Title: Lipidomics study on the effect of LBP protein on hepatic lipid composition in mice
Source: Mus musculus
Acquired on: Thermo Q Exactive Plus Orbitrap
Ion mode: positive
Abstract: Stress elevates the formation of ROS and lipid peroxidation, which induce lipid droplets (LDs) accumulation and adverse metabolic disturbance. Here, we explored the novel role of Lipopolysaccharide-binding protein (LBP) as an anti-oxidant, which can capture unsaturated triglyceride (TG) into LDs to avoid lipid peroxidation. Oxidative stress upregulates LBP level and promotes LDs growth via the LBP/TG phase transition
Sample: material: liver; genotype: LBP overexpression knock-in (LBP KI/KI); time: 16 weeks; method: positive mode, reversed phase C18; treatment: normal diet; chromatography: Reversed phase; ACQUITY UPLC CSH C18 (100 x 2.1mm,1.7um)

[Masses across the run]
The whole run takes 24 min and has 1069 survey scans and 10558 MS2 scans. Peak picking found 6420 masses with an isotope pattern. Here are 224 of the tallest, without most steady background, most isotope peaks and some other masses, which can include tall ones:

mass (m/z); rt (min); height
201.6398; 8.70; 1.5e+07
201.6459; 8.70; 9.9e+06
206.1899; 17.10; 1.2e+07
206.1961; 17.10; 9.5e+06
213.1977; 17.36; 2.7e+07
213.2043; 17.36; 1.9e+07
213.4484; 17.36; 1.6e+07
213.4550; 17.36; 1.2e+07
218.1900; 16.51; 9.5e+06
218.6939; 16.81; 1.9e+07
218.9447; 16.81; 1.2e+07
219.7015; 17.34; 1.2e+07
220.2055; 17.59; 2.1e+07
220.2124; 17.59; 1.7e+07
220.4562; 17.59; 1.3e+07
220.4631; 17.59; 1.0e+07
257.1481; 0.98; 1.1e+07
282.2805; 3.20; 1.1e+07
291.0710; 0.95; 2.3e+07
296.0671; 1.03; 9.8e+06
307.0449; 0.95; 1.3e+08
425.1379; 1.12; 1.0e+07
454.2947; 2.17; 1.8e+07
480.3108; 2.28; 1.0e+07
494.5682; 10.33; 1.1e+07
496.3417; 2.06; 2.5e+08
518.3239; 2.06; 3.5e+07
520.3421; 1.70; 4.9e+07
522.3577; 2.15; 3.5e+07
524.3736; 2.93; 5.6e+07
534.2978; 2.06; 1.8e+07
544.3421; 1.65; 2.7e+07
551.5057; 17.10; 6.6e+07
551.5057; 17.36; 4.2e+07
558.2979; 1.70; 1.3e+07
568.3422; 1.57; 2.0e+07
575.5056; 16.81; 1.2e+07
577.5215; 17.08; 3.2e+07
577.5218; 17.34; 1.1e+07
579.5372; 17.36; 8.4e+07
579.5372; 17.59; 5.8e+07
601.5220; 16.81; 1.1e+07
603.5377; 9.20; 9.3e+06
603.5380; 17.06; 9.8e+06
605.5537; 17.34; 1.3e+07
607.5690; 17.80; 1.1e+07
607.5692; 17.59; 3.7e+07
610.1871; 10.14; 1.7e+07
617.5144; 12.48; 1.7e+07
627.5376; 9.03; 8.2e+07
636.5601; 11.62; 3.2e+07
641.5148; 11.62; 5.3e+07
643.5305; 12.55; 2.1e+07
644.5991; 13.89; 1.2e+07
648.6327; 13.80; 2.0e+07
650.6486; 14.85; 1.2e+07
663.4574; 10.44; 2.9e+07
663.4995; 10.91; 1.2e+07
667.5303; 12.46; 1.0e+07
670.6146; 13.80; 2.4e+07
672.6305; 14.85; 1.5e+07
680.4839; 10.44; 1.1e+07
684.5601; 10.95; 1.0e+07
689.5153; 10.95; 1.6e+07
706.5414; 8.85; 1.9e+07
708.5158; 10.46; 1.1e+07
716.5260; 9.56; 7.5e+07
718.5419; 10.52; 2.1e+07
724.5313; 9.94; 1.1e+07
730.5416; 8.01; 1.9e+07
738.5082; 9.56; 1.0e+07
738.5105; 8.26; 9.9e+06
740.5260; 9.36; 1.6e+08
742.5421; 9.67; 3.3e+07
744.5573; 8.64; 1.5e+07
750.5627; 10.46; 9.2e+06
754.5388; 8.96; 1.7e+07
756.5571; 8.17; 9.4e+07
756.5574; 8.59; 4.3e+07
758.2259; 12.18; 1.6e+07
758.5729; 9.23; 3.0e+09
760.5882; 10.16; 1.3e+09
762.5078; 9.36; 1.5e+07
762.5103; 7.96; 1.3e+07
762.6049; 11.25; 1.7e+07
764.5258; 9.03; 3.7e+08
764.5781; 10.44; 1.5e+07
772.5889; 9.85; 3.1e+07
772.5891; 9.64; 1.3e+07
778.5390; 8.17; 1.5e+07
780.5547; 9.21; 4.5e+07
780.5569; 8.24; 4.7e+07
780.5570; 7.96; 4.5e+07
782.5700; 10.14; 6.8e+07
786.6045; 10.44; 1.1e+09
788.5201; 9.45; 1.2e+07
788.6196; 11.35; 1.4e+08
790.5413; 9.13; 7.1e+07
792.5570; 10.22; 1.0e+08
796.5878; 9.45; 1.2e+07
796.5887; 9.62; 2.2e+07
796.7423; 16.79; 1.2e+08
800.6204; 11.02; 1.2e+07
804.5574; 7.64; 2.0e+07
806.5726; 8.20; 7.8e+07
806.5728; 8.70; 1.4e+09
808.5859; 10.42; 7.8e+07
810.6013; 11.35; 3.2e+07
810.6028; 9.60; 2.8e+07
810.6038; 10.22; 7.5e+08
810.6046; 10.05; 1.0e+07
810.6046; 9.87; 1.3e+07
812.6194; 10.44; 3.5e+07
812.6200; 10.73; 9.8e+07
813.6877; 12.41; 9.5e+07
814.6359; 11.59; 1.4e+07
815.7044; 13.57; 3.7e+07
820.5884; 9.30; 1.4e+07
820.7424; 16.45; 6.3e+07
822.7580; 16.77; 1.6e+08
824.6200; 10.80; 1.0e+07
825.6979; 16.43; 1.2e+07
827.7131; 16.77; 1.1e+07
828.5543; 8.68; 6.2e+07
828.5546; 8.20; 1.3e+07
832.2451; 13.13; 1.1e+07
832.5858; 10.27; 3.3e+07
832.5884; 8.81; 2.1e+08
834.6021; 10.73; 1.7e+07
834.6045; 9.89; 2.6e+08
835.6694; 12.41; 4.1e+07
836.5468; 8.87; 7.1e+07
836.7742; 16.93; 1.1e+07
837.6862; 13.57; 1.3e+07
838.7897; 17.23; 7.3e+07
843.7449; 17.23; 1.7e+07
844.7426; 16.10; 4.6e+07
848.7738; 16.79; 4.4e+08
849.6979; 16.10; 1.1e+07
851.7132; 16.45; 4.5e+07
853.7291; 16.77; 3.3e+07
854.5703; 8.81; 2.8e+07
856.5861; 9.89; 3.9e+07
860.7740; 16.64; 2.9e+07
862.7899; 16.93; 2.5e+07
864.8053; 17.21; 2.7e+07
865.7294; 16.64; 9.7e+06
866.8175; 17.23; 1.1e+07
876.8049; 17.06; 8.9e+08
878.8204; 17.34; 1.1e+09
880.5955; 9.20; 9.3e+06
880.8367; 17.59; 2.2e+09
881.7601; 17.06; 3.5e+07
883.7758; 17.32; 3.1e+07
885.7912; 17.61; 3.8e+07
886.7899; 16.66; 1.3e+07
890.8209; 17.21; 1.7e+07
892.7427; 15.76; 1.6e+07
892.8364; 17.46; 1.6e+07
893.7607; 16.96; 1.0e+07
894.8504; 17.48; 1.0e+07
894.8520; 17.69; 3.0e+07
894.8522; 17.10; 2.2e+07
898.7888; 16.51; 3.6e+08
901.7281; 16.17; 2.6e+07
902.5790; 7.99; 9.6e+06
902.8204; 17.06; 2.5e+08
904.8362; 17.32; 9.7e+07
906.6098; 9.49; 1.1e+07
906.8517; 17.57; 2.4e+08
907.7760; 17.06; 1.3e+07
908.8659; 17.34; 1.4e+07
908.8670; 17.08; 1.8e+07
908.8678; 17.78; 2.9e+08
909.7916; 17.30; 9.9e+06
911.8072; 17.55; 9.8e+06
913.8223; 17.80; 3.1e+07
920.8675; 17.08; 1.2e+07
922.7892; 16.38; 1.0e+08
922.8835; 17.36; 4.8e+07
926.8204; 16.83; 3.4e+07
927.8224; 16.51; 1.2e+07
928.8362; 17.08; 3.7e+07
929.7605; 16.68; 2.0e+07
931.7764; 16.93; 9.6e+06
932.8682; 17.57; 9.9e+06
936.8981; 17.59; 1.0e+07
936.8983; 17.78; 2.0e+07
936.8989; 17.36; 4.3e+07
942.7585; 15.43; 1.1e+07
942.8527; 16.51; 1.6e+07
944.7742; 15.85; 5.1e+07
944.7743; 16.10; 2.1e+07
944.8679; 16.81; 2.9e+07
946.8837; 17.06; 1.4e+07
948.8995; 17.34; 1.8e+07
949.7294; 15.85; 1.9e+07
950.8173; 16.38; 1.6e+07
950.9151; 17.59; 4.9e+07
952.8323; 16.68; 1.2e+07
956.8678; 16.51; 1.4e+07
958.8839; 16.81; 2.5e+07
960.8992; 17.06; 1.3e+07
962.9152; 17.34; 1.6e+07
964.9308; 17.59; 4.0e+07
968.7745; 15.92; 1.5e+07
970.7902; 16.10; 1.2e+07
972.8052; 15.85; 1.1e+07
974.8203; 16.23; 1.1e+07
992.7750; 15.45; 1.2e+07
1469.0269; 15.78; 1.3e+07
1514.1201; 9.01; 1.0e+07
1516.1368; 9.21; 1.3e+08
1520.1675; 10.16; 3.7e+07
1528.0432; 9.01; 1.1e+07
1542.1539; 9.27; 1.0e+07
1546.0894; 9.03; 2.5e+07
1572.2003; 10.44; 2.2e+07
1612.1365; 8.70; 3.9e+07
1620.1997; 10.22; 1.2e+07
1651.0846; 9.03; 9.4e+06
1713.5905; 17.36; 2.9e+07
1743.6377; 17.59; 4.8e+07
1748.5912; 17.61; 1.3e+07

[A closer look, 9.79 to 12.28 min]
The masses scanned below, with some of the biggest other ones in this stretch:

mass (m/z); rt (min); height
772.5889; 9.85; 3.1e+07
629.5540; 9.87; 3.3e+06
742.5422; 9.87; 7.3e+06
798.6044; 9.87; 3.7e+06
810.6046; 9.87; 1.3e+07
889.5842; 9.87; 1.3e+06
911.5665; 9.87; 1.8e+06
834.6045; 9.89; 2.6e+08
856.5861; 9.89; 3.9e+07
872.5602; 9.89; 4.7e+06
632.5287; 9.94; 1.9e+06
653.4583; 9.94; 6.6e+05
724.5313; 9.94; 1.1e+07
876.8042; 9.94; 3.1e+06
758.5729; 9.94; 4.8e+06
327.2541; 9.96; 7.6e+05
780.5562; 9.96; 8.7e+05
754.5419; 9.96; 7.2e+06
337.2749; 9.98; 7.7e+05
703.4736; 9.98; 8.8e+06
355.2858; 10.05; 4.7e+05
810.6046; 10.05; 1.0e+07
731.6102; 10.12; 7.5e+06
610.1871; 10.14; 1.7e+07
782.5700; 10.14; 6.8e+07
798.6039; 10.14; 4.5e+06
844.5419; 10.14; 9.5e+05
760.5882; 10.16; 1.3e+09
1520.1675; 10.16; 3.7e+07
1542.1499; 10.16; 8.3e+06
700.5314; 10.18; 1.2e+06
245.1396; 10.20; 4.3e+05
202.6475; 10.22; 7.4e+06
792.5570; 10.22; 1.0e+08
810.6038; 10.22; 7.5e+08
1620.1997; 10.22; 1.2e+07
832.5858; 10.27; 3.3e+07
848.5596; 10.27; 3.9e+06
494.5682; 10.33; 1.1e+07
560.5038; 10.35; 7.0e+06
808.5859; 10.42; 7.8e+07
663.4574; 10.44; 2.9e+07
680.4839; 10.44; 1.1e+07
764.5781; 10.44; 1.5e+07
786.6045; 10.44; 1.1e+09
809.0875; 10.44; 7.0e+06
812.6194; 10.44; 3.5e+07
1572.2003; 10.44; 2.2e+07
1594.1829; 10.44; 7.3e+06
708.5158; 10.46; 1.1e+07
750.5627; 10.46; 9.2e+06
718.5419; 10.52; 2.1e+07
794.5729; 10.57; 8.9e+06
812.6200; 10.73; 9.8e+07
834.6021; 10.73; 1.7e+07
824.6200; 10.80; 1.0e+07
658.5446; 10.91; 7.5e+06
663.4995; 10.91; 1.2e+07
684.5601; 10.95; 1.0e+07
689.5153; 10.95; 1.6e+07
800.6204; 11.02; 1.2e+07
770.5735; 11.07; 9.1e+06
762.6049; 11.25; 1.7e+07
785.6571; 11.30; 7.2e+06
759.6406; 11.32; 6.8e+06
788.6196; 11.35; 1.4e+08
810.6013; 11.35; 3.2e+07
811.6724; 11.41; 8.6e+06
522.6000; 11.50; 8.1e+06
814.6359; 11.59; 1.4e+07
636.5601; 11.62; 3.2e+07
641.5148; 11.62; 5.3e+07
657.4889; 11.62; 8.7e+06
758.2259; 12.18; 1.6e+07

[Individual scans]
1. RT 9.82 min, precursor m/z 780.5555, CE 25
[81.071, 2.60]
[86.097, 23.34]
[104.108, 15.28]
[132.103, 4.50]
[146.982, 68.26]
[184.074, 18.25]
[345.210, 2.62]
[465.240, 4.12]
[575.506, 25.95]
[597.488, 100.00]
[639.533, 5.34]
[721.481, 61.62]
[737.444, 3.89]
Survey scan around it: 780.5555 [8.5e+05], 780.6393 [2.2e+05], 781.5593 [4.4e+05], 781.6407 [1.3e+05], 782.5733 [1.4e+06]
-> Ion formula C42H80NNaO8P+; adduct and structure open. (p = 0.99). Class: Glycerophospholipids.
Peaks: m/z 575.506 C35H68NaO4+; m/z 146.982 C2H5NaO4P+; m/z 132.103 C6H14NO2+; m/z 104.108 C5H14NO+; m/z 86.097 C5H12N+

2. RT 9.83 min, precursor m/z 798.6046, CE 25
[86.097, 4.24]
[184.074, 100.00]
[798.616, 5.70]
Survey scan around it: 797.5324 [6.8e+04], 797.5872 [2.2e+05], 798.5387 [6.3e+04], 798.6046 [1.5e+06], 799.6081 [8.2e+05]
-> Ion formula probably C45H85NO8P+.
Peaks: m/z 798.616 C45H85NO8P+ precursor; m/z 184.074 C5H15NO4P+; m/z 86.097 C5H12N+

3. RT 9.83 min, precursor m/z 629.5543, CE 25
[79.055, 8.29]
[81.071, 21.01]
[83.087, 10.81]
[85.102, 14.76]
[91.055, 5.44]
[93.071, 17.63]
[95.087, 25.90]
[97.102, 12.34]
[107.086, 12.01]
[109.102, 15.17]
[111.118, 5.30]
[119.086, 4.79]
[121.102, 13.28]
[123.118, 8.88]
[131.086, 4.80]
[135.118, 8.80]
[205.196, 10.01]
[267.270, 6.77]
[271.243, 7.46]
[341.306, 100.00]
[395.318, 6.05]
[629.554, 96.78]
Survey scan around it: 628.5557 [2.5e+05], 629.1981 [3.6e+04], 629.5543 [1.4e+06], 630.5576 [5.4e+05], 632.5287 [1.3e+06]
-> Ion formula probably C41H73O4+. (p = 0.74).
Peaks: m/z 629.554 C41H73O4+ precursor; m/z 395.318 C24H43O4+; m/z 267.270 C18H35O+; m/z 205.196 C15H25+; m/z 135.118 C10H15+; m/z 131.086 C10H11+; m/z 123.118 C9H15+; m/z 121.102 C9H13+; m/z 119.086 C9H11+; m/z 111.118 C8H15+; m/z 109.102 C8H13+; m/z 107.086 C8H11+; m/z 97.102 C7H13+; m/z 95.087 C7H11+; m/z 93.071 C7H9+; m/z 91.055 C7H7+; m/z 85.102 C6H13+; m/z 83.087 C6H11+; m/z 81.071 C6H9+; m/z 79.055 C6H7+

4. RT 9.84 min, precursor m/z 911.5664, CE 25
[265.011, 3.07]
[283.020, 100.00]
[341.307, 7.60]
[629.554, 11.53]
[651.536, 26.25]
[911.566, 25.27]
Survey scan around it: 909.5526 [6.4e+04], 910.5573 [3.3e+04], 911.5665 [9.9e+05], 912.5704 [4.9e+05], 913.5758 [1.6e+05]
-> Ion formula C47H85NaO13P+; adduct and structure open.

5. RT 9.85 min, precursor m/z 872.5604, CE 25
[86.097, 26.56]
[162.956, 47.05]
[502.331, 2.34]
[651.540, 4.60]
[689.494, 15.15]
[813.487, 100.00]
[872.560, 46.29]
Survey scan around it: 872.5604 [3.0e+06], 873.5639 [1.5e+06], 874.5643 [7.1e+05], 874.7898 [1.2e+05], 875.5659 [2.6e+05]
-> Ion formula C48H84KNO8P+; adduct and structure open. This ion alone may not settle the call.

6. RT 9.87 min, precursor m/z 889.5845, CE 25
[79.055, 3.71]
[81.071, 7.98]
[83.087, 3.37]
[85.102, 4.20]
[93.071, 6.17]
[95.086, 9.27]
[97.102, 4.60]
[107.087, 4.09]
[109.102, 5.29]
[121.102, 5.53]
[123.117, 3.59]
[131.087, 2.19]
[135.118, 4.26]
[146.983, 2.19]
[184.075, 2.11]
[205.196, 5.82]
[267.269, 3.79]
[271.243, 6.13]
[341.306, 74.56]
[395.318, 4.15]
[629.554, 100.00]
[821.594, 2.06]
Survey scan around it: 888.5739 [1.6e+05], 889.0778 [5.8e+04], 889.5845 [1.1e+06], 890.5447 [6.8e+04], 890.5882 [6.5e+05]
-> A weak lead: PI 38:3, C47H85O13P, [M+H]+. (p = 0.52).
Peaks: m/z 629.554 C41H73O4+; m/z 395.318 C24H43O4+; m/z 271.243 C20H31+; m/z 135.118 C10H15+; m/z 121.102 C9H13+; m/z 109.102 C8H13+; m/z 107.087 C8H11+; m/z 97.102 C7H13+; m/z 95.086 C7H11+; m/z 93.071 C7H9+; m/z 85.102 C6H13+; m/z 81.071 C6H9+

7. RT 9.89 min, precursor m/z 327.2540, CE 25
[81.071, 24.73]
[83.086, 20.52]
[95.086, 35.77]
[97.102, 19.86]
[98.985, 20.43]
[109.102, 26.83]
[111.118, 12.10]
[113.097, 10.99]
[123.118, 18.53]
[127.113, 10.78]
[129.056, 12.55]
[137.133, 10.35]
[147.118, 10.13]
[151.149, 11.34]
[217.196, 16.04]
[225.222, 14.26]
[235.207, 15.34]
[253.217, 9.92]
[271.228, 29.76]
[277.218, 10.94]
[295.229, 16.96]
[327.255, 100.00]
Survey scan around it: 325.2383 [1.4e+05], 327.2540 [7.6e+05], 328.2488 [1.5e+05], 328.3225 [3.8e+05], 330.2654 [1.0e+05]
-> Ion formula C19H35O4+; adduct and structure open. (p = 0.99).
Peaks: m/z 327.255 C19H35O4+ precursor; m/z 295.229 C18H31O3+; m/z 277.218 C18H29O2+; m/z 271.228 C16H31O3+; m/z 235.207 C16H27O+; m/z 225.222 C15H29O+; m/z 217.196 C16H25+; m/z 151.149 C11H19+; m/z 147.118 C11H15+; m/z 137.133 C10H17+; m/z 129.056 C6H9O3+; m/z 127.113 C8H15O+; m/z 123.118 C9H15+; m/z 113.097 C7H13O+; m/z 111.118 C8H15+; m/z 109.102 C8H13+; m/z 97.102 C7H13+; m/z 95.086 C7H11+; m/z 83.086 C6H11+; m/z 81.071 C6H9+

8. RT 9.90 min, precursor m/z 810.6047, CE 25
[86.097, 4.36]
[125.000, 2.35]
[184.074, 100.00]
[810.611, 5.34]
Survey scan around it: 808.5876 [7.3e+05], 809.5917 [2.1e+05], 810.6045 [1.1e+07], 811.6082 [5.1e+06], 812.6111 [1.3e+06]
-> C46H85NO8P+; most likely C46H84NO8P as [M+H]+. No structure assigned. (p = 1.00). Class: Glycerophospholipids.
Peaks: m/z 810.611 C46H85NO8P+ precursor; m/z 184.074 C5H15NO4P+; m/z 86.097 C5H12N+

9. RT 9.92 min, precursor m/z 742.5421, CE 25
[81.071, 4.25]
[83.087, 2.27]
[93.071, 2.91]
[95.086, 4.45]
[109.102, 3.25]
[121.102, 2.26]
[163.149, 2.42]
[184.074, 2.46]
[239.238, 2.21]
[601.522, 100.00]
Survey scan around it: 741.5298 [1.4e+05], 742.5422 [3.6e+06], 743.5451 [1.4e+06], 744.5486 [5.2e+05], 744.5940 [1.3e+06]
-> Lipid: PE 36:3 (C41H76NO8P, [M+H]+).
Peaks: m/z 95.086 C7H11+; m/z 81.071 C6H9+

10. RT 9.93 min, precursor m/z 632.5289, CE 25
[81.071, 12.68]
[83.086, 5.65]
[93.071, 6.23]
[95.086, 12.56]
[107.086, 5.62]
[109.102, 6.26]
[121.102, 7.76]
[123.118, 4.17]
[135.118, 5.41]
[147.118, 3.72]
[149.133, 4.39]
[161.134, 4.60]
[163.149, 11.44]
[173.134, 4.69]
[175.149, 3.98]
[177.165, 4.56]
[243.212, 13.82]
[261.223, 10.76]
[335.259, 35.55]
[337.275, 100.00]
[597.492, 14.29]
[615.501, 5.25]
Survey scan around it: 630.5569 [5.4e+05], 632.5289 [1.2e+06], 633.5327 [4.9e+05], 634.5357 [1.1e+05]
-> diacylglycerol; DG 18:2_18:3; C39H66O5; [M+NH4]+.
Peaks: m/z 597.492 C39H65O4+; m/z 261.223 C18H29O+; m/z 243.212 C18H27+; m/z 177.165 C13H21+; m/z 173.134 C13H17+; m/z 163.149 C12H19+; m/z 161.134 C12H17+; m/z 149.133 C11H17+; m/z 135.118 C10H15+; m/z 123.118 C9H15+; m/z 121.102 C9H13+; m/z 109.102 C8H13+; m/z 107.086 C8H11+; m/z 95.086 C7H11+; m/z 93.071 C7H9+; m/z 83.086 C6H11+; m/z 81.071 C6H9+

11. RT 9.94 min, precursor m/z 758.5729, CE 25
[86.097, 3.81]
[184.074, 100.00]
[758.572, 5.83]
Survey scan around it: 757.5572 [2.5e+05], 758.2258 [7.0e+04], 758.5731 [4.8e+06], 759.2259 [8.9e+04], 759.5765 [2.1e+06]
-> [M+H]+ of PC 34:2, C42H80NO8P. (p = 0.99).
Peaks: m/z 758.572 C42H81NO8P+ precursor; m/z 184.074 C5H15NO4P+

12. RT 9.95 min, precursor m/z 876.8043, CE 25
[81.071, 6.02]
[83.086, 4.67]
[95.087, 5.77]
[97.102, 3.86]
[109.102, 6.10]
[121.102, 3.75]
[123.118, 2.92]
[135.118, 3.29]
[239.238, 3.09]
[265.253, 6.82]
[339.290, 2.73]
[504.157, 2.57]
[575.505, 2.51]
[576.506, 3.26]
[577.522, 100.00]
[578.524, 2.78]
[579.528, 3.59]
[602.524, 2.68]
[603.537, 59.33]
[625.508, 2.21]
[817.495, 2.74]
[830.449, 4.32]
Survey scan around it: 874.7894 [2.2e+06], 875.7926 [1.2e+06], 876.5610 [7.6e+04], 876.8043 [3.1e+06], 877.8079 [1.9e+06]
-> Lipid: TG 52:2 (C55H102O6, [M+NH4]+). Only the total of carbons and double bonds is known.
Peaks: m/z 109.102 C8H13+; m/z 95.087 C7H11+; m/z 83.086 C6H11+; m/z 81.071 C6H9+

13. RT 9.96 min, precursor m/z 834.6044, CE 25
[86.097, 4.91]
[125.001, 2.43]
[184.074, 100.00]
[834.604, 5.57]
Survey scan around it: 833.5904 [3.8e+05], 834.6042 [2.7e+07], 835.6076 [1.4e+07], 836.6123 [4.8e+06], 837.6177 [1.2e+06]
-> Appears at about the same time as scan 5, and the two masses fit one molecule, C48H84NO8P, as [M+K]+ there and [M+H]+ here. The ion is then C48H85NO8P+.
Peaks: m/z 834.604 C48H85NO8P+ precursor; m/z 184.074 C5H15NO4P+; m/z 86.097 C5H12N+

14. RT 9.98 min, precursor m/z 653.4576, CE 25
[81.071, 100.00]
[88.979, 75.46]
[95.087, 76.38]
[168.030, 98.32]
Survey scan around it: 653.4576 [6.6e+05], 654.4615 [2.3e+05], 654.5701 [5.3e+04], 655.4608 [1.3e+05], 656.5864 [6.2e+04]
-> Appears at about the same time as scan 10, and together they fit one molecule, C39H66O5, as [M+NH4]+ there and [M+K]+ here. So this ion is probably C39H66KO5+.
Peaks: m/z 95.087 C7H11+; m/z 88.979 C4H2K+; m/z 81.071 C6H9+

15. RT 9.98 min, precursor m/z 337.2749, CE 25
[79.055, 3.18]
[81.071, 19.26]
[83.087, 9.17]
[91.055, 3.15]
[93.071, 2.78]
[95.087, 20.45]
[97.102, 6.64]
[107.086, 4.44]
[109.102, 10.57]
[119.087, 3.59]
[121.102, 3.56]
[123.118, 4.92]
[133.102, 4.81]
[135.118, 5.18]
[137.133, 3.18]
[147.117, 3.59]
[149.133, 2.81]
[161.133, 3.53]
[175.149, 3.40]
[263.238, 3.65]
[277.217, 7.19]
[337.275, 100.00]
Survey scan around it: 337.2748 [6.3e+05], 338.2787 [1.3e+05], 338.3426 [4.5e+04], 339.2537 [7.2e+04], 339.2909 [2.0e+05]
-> Ion formula C21H37O3+; adduct and structure open. May be an in-source fragment. (p = 1.00).
Peaks: m/z 337.275 C21H37O3+ precursor; m/z 175.149 C13H19+; m/z 149.133 C11H17+; m/z 137.133 C10H17+; m/z 135.118 C10H15+; m/z 133.102 C10H13+; m/z 123.118 C9H15+; m/z 121.102 C9H13+; m/z 119.087 C9H11+; m/z 109.102 C8H13+; m/z 107.086 C8H11+; m/z 97.102 C7H13+; m/z 95.087 C7H11+; m/z 93.071 C7H9+; m/z 91.055 C7H7+; m/z 83.087 C6H11+; m/z 81.071 C6H9+; m/z 79.055 C6H7+

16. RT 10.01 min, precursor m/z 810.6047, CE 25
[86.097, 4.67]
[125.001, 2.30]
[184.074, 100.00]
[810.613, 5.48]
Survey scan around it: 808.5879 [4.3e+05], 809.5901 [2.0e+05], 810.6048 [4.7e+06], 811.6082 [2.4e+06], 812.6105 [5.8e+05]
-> C46H85NO8P+; most likely C46H84NO8P as [M+H]+. No structure assigned. (p = 1.00).
Peaks: m/z 810.613 C46H85NO8P+ precursor; m/z 184.074 C5H15NO4P+; m/z 86.097 C5H12N+

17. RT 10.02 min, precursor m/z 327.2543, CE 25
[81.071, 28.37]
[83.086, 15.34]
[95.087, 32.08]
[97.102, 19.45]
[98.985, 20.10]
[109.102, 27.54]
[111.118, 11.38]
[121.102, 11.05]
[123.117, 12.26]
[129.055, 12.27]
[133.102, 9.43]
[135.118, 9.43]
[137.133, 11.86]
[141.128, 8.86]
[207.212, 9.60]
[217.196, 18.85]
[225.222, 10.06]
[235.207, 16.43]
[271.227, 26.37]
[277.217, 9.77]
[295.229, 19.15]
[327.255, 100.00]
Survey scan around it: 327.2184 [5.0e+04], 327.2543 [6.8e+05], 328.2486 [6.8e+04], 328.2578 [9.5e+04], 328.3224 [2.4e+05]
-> Ion formula C19H35O4+; adduct and structure open. (p = 0.98).
Peaks: m/z 327.255 C19H35O4+ precursor; m/z 295.229 C18H31O3+; m/z 235.207 C16H27O+; m/z 225.222 C15H29O+; m/z 207.212 C15H27+; m/z 141.128 C9H17O+; m/z 137.133 C10H17+; m/z 135.118 C10H15+; m/z 133.102 C10H13+; m/z 129.055 C6H9O3+; m/z 123.117 C9H15+; m/z 121.102 C9H13+; m/z 111.118 C8H15+; m/z 109.102 C8H13+; m/z 97.102 C7H13+; m/z 95.087 C7H11+; m/z 83.086 C6H11+; m/z 81.071 C6H9+

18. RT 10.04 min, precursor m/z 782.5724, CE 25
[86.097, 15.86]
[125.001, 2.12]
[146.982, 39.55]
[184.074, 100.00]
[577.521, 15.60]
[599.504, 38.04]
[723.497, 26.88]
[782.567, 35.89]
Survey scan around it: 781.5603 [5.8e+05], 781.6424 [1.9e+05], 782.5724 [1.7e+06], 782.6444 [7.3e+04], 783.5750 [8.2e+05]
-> Ion formula C42H82NNaO8P+; adduct and structure open. (p = 0.97). Class: Glycerophospholipids.
Peaks: m/z 782.567 C42H82NNaO8P+ precursor; m/z 577.521 C35H70NaO4+; m/z 146.982 C2H5NaO4P+; m/z 86.097 C5H12N+

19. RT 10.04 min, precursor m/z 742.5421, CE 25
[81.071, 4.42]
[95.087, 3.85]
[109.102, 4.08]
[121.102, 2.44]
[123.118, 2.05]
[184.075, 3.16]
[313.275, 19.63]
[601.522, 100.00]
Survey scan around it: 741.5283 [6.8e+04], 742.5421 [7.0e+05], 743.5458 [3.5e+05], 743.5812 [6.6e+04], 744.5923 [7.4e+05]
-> Fragments are those of a phosphatidylethanolamine. Mass fits PE 36:3, C41H76NO8P, as [M+H]+.
Peaks: m/z 109.102 C8H13+; m/z 81.071 C6H9+

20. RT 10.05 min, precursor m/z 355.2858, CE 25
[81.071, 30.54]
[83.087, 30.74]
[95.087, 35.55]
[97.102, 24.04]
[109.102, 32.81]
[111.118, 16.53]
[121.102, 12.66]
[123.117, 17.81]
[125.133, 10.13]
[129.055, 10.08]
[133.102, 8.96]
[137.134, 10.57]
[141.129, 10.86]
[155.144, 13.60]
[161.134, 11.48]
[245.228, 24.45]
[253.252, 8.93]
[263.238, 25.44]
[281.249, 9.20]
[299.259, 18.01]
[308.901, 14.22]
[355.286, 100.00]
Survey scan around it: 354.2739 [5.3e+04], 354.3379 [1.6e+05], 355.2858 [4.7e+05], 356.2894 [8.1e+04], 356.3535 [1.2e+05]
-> Ion formula C21H39O4+; adduct and structure open. (p = 1.00).
Peaks: m/z 355.286 C21H39O4+ precursor; m/z 245.228 C18H29+; m/z 161.134 C12H17+; m/z 155.144 C10H19O+; m/z 141.129 C9H17O+; m/z 137.134 C10H17+; m/z 133.102 C10H13+; m/z 129.055 C6H9O3+; m/z 125.133 C9H17+; m/z 123.117 C9H15+; m/z 121.102 C9H13+; m/z 111.118 C8H15+; m/z 109.102 C8H13+; m/z 97.102 C7H13+; m/z 95.087 C7H11+; m/z 83.087 C6H11+; m/z 81.071 C6H9+

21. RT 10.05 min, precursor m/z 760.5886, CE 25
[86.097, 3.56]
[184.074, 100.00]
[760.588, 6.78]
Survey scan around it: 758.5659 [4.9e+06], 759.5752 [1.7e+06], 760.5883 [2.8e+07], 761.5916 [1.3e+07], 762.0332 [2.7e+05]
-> Elutes with scan 18, and the two masses fit one molecule, C42H82NO8P, as [M+Na]+ there and [M+H]+ here. That would make the ion C42H83NO8P+.
Peaks: m/z 760.588 C42H83NO8P+ precursor; m/z 184.074 C5H15NO4P+

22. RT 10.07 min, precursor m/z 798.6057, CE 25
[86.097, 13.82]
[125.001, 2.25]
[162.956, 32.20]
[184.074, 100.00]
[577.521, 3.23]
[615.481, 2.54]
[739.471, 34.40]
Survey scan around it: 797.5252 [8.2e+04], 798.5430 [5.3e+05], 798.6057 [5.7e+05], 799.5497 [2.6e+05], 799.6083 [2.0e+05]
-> Ion formula C45H85NO8P+; adduct and structure open. (p = 1.00). Class: Glycerophospholipids.
Peaks: m/z 184.074 C5H15NO4P+; m/z 86.097 C5H12N+

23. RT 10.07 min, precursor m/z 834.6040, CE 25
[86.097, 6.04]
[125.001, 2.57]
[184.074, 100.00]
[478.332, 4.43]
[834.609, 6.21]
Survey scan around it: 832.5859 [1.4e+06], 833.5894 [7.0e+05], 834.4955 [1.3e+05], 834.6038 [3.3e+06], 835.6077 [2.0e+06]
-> This mass peaks at the same time as that of scan 5, and the two masses fit one molecule, C48H84NO8P, as [M+K]+ there and [M+H]+ here. Level 3: PC 40:6 | C48H84NO8P | [M+H]+.
Peaks: m/z 834.609 C48H85NO8P+ precursor; m/z 478.332 C24H49NO6P+; m/z 184.074 C5H15NO4P+; m/z 86.097 C5H12N+

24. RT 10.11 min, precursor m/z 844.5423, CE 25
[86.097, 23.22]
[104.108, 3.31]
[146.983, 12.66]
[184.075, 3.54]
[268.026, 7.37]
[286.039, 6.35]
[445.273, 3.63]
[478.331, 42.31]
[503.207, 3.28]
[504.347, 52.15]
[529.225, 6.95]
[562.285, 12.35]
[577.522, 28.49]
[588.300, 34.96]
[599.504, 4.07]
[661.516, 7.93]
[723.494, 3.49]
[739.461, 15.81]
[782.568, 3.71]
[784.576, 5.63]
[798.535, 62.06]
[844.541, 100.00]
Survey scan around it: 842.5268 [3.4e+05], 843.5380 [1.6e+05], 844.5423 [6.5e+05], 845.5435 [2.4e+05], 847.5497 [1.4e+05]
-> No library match. Formula: undetermined. Fragments with one fitting formula: 104.108 C5H14NO+, 86.097 C5H12N+.

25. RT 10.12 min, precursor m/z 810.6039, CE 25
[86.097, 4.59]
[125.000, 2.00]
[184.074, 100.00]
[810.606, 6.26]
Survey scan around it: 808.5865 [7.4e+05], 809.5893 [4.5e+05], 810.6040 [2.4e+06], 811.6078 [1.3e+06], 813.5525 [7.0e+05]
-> C46H85NO8P+; most likely C46H84NO8P as [M+H]+. No structure assigned. (p = 1.00).
Peaks: m/z 810.606 C46H85NO8P+ precursor; m/z 184.074 C5H15NO4P+; m/z 86.097 C5H12N+

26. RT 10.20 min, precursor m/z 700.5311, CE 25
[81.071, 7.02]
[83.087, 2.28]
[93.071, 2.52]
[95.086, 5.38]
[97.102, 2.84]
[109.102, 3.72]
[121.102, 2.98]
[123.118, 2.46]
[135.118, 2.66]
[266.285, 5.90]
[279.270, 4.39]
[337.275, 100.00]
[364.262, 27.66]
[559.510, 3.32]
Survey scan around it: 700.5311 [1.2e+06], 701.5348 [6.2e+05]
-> Ion formula C39H75NO7P+; adduct and structure open.

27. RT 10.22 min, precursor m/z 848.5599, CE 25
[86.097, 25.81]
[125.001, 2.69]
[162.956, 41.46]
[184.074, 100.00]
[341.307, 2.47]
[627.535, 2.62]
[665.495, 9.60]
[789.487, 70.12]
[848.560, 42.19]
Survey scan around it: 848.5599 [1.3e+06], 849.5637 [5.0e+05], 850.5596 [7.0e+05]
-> [M+K]+ of PC 38:4, C46H84NO8P. This ion alone may not settle the call. (p = 0.93).
Peaks: m/z 848.560 C46H84KNO8P+ precursor; m/z 162.956 C2H5KO4P+; m/z 86.097 C5H12N+

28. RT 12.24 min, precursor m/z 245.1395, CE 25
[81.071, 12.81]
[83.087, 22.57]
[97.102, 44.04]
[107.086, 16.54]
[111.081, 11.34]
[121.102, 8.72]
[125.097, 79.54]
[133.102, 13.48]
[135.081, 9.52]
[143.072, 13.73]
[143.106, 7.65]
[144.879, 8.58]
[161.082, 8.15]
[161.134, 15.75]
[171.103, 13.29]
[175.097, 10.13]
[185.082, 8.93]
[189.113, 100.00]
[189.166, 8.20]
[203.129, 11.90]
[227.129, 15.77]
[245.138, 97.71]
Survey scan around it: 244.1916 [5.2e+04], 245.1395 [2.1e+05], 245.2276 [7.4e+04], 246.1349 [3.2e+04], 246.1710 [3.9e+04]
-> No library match. Formula: undetermined. Losses from the precursor: H2O to 227.129, C2H2O to 203.129, C6H10O5 to 83.087. Fragments with one fitting formula: 143.072 C7H11O3+, 125.097 C8H13O+, 121.102 C9H13+, 111.081 C7H11O+, 107.086 C8H11+, 97.102 C7H13+, 83.087 C6H11+, 81.071 C6H9+.

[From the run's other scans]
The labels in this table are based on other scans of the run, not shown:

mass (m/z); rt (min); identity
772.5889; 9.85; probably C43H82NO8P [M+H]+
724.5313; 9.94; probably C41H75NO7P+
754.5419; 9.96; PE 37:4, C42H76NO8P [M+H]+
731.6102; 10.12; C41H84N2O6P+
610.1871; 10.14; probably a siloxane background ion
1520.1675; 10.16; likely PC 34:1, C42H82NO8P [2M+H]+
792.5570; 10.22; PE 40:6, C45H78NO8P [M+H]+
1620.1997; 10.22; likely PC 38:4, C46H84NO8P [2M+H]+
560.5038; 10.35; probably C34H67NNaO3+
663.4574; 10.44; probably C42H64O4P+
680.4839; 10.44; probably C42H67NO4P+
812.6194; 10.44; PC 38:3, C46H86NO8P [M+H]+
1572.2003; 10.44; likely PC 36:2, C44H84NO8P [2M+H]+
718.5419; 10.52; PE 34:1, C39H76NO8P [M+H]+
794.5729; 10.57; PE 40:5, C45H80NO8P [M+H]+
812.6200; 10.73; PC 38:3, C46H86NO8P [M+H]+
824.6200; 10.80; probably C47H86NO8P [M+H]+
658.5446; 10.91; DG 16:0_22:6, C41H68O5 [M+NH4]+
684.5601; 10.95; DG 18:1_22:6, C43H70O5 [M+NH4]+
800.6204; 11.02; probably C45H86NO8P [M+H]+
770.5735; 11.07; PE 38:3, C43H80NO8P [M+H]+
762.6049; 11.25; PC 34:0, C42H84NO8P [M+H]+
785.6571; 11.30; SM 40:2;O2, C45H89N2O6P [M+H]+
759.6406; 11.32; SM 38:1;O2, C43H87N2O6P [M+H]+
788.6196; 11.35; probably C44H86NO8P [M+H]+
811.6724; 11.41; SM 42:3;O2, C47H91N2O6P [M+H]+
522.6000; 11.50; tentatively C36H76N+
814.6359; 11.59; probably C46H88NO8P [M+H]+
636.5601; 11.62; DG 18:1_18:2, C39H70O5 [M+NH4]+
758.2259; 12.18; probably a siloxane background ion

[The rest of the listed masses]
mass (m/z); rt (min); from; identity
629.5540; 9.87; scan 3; tentatively C41H73O4+
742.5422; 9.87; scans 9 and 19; PE 36:3, C41H76NO8P [M+H]+
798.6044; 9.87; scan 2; tentatively C45H85NO8P+
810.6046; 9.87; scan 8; probably C46H84NO8P [M+H]+
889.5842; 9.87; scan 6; tentatively PI 38:3, C47H85O13P [M+H]+
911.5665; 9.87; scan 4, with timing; probably [M+Na]+ of the molecule that gives 889.5842 (tentatively PI 38:3)
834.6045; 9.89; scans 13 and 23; PC 40:6, C48H84NO8P [M+H]+
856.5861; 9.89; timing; probably [M+Na]+ of the molecule that gives 834.6045 (PC 40:6)
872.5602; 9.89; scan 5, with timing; probably [M+K]+ of the molecule that gives 834.6045 (PC 40:6)
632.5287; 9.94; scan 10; DG 18:2_18:3, C39H66O5 [M+NH4]+
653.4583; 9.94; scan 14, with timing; probably [M+K]+ of the molecule that gives 632.5287 (DG 18:2_18:3)
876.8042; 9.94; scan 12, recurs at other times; TG 52:2, C55H102O6 [M+NH4]+ (perhaps background, or a peak's tail)
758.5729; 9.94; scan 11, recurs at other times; PC 34:2, C42H80NO8P [M+H]+ (perhaps background, or a peak's tail)
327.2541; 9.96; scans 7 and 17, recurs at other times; C19H35O4+ (perhaps background, or a peak's tail)
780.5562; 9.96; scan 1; C42H80NNaO8P+
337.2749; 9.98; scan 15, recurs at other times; C21H37O3+ (perhaps background, or a peak's tail)
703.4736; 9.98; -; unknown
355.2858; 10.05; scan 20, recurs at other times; C21H39O4+ (perhaps background, or a peak's tail)
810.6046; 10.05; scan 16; probably C46H84NO8P [M+H]+
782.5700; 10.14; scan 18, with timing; probably [M+Na]+ of the molecule that gives 1520.1675 (likely PC 34:1)
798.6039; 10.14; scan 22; C45H85NO8P+
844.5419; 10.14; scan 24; unknown
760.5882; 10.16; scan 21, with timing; probably [M+H]+ of the molecule that gives 1520.1675 (likely PC 34:1)
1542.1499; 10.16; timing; probably [2M+Na]+ of the molecule that gives 1520.1675 (likely PC 34:1)
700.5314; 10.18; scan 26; probably C39H75NO7P+
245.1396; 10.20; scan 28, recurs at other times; unknown (perhaps background, or a peak's tail)
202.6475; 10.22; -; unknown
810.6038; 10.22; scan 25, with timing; probably [M+H]+ of the molecule that gives 1620.1997 (likely PC 38:4)
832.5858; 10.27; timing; probably [M+Na]+ of the molecule that gives 848.5596 (likely PC 38:4)
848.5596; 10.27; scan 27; likely PC 38:4, C46H84NO8P [M+K]+
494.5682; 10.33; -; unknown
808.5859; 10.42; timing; probably [M+Na]+ of the molecule that gives 1572.2003 (likely PC 36:2)
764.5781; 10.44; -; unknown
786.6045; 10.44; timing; probably [M+H]+ of the molecule that gives 1572.2003 (likely PC 36:2)
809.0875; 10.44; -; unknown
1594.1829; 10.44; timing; probably [2M+Na]+ of the molecule that gives 1572.2003 (likely PC 36:2)
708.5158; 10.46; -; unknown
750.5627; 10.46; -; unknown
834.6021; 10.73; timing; probably [M+Na]+ of the molecule that gives 812.6200 (PC 38:3)
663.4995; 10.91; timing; probably [M+Na]+ of the molecule that gives 658.5446 (DG 16:0_22:6)
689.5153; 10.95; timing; probably [M+Na]+ of the molecule that gives 684.5601 (DG 18:1_22:6)
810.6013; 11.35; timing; probably [M+Na]+ of the molecule that gives 788.6196 (C44H86NO8P)
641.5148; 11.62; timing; probably [M+Na]+ of the molecule that gives 636.5601 (DG 18:1_18:2)
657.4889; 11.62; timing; probably [M+K]+ of the molecule that gives 636.5601 (DG 18:1_18:2)

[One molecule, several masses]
- At 9.87 min, 2 masses probably come from one molecule, tentatively PI 38:3 (C47H85O13P): 889.5842 [M+H]+ and 911.5665 [M+Na]+.
- At 9.89 min, 3 masses probably come from one molecule, PC 40:6 (C48H84NO8P): 834.6045 [M+H]+, 856.5861 [M+Na]+ and 872.5602 [M+K]+.
- At 9.94 min, 2 masses probably come from one molecule, DG 18:2_18:3 (C39H66O5): 632.5287 [M+NH4]+ and 653.4583 [M+K]+.
- At 10.16 min, 4 masses probably come from one molecule, likely PC 34:1 (C42H82NO8P): 1520.1675 [2M+H]+, 760.5882 [M+H]+, 782.5700 [M+Na]+ and 1542.1499 [2M+Na]+.
- At 10.22 min, 2 masses probably come from one molecule, likely PC 38:4 (C46H84NO8P): 1620.1997 [2M+H]+ and 810.6038 [M+H]+.
- At 10.27 min, 2 masses probably come from one molecule, likely PC 38:4 (C46H84NO8P): 848.5596 [M+K]+ and 832.5858 [M+Na]+.
- At 10.44 min, 4 masses probably come from one molecule, likely PC 36:2 (C44H84NO8P): 1572.2003 [2M+H]+, 786.6045 [M+H]+, 808.5859 [M+Na]+ and 1594.1829 [2M+Na]+.
- At 10.73 min, 2 masses probably come from one molecule, PC 38:3 (C46H86NO8P): 812.6200 [M+H]+ and 834.6021 [M+Na]+.
- At 10.91 min, 2 masses probably come from one molecule, DG 16:0_22:6 (C41H68O5): 658.5446 [M+NH4]+ and 663.4995 [M+Na]+.
- At 10.95 min, 2 masses probably come from one molecule, DG 18:1_22:6 (C43H70O5): 684.5601 [M+NH4]+ and 689.5153 [M+Na]+.
- At 11.35 min, 2 masses probably come from one molecule, C44H86NO8P: 788.6196 [M+H]+ and 810.6013 [M+Na]+.
- At 11.62 min, 3 masses probably come from one molecule, DG 18:1_18:2 (C39H70O5): 636.5601 [M+NH4]+, 641.5148 [M+Na]+ and 657.4889 [M+K]+.